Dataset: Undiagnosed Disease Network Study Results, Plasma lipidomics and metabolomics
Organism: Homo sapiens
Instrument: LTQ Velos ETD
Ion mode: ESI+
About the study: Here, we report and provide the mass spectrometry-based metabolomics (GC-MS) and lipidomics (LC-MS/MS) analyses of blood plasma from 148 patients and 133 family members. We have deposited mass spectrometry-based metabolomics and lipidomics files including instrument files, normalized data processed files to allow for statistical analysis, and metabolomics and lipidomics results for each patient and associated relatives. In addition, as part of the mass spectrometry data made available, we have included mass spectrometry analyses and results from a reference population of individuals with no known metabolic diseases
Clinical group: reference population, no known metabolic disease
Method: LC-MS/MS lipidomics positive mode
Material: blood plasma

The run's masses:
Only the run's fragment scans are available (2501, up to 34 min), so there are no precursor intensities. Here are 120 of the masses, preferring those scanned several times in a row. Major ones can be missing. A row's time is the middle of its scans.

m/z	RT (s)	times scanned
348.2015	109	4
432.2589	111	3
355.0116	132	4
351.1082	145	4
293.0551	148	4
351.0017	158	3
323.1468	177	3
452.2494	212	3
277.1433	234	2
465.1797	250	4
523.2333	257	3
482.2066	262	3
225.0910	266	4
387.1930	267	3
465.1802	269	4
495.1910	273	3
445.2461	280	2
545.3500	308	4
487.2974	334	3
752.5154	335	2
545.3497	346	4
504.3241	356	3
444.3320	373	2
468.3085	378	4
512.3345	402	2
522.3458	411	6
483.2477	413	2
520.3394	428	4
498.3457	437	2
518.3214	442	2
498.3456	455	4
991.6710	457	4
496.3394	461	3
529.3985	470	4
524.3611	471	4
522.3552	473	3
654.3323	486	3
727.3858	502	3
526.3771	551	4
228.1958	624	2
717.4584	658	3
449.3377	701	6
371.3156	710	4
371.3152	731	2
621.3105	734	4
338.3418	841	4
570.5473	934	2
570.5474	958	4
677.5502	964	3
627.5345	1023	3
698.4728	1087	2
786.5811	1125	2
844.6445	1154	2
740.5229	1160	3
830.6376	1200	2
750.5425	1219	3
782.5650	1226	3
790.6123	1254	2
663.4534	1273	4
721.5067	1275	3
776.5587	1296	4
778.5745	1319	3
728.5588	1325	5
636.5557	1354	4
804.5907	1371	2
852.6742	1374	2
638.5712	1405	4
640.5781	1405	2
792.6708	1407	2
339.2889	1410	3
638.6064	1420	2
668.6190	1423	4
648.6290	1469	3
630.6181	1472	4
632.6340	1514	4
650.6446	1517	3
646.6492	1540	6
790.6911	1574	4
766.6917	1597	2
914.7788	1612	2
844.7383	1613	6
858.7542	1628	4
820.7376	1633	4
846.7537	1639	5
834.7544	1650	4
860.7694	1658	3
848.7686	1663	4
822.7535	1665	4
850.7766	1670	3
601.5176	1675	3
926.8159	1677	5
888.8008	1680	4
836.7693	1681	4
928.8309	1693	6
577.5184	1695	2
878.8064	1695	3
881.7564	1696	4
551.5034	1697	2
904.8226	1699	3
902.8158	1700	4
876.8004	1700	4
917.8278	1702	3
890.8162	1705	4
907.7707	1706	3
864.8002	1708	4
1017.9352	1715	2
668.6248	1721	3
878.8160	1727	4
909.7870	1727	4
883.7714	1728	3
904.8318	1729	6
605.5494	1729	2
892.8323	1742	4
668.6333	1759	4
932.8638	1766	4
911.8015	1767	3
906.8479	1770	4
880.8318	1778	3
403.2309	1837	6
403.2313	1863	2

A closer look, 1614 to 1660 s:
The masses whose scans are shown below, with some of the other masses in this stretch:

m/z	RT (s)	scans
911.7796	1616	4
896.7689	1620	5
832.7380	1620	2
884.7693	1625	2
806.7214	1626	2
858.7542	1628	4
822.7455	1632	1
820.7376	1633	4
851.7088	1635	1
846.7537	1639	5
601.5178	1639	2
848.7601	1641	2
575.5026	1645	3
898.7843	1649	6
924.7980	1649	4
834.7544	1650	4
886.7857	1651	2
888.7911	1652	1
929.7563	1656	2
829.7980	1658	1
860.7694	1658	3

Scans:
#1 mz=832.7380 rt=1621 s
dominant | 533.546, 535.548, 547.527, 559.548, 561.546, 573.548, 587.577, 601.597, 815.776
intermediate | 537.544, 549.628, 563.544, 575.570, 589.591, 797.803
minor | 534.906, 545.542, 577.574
Best ion formula, uncertain: C52H98NO6+.

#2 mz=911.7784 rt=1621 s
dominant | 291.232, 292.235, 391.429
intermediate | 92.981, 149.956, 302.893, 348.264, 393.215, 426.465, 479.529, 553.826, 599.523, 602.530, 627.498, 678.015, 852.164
Best ion formula, uncertain: C57H103N2O6+. Another ion of the same compound would help confirm this.
Peaks: 291.232: C19H31O2+; 391.429: C28H55+; 393.215: C21H31NO6+•; 479.529: C32H67N2+; 599.523: C36H71O6+; 627.498: C40H67O5+

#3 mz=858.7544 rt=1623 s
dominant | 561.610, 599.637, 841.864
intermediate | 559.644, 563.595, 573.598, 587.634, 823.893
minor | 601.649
Best ion formula, uncertain: C54H100NO6+. A better scan would help confirm this.

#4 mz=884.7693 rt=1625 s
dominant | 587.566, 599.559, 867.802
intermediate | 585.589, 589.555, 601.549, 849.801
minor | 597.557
Best ion formula, uncertain: C56H102NO6+. Some main peaks are unassigned, so the spectrum may be mixed.

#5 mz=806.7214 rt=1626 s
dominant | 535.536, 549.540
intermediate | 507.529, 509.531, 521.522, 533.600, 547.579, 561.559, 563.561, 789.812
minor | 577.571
Ion formula C50H96NO6+; adduct and structure open. A better scan would help confirm this.

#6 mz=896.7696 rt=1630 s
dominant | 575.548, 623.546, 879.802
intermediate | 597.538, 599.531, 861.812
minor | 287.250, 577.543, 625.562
Best ion formula, uncertain: C57H102NO6+.

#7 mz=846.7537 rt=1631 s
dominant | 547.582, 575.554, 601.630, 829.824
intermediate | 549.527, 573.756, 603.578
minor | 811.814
Best ion formula, uncertain: C53H100NO6+.

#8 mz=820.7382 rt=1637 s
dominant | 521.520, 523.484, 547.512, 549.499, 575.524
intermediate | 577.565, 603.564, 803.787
Ion formula C51H98NO6+; adduct and structure open. A better scan would help confirm this.

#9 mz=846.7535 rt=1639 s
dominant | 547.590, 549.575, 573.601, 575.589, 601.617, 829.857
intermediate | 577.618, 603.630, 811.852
Ion formula C53H100NO6+; adduct and structure open. A better scan would help confirm this.

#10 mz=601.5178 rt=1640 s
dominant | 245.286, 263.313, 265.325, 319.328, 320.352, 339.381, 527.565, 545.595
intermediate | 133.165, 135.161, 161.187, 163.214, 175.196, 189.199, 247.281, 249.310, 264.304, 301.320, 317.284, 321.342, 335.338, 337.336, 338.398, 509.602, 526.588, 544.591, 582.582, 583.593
Best ion formula, uncertain: C39H69O4+. A better scan would help confirm this.

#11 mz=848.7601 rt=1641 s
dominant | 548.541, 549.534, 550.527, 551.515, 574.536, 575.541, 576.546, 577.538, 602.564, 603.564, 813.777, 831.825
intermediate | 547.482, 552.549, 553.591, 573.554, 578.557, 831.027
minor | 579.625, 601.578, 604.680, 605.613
Best ion formula, uncertain: C53H100NO6+. What was isolated is the M+2 isotope of that ion.

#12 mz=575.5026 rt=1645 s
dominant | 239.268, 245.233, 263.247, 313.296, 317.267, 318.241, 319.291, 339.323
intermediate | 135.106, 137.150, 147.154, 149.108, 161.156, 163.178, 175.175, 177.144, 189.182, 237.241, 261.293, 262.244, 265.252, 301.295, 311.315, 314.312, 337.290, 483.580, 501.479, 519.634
Ion formula C37H67O4+; adduct and structure open. A better scan would help confirm this.

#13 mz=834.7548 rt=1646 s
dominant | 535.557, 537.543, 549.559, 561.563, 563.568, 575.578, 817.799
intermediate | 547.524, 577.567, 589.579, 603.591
Best ion formula, uncertain: C52H100NO6+.

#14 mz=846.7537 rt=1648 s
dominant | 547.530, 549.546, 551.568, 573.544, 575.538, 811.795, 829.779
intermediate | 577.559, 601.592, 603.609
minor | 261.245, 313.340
Ion formula C53H100NO6+; adduct and structure open. A better scan would help confirm this.

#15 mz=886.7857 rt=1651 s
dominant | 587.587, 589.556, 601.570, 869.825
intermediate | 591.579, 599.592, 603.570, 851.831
Ion formula C56H104NO6+; adduct and structure open. A better scan would help confirm this.

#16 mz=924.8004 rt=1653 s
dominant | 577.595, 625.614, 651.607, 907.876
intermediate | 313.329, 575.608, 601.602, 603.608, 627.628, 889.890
Best ion formula, uncertain: C59H106NO6+.
Peaks: 577.595: C39H77O2+; 603.608: C41H79O2+; 625.614: C40H81O4+; 627.628: C40H83O4+; 651.607: C45H79O2+

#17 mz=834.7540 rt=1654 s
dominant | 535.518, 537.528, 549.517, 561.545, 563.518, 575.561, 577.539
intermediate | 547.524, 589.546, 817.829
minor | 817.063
Ion formula C52H100NO6+; adduct and structure open. A better scan would help confirm this.

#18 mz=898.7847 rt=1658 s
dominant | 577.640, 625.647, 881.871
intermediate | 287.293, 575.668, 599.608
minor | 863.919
Ion formula C57H104NO6+; adduct and structure open. A better scan would help confirm this.

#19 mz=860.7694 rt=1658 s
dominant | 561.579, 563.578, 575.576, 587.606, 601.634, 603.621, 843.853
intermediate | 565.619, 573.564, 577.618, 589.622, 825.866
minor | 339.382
Best ion formula, uncertain: C54H102NO6+.

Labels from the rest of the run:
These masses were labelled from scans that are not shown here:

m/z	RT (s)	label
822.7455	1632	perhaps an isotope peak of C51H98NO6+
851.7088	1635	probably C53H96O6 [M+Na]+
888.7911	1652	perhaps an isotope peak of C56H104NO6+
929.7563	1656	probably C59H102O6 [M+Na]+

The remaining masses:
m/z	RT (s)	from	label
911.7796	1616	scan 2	tentatively C57H103N2O6+
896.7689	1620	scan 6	tentatively C57H102NO6+
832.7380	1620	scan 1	tentatively C52H98NO6+
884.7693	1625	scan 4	tentatively C56H102NO6+ (the spectrum may be mixed)
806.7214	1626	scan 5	probably C50H96NO6+
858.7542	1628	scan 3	tentatively C54H100NO6+
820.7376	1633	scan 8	probably C51H98NO6+
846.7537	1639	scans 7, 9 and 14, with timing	probably [M+NH4]+ of the molecule that gives 851.7088 (C53H96O6)
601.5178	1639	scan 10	tentatively C39H69O4+
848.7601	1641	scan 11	perhaps an isotope peak of C53H100NO6+
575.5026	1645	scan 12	probably C37H67O4+
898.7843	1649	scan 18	probably C57H104NO6+
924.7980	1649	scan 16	tentatively C59H106NO6+
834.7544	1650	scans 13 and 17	tentatively C52H100NO6+
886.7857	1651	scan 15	probably C56H104NO6+
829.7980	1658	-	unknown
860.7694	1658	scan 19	tentatively C54H102NO6+

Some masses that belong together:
- At 1635 s, 2 masses probably come from one molecule, C53H96O6: 851.7088 [M+Na]+ and 846.7537 [M+NH4]+.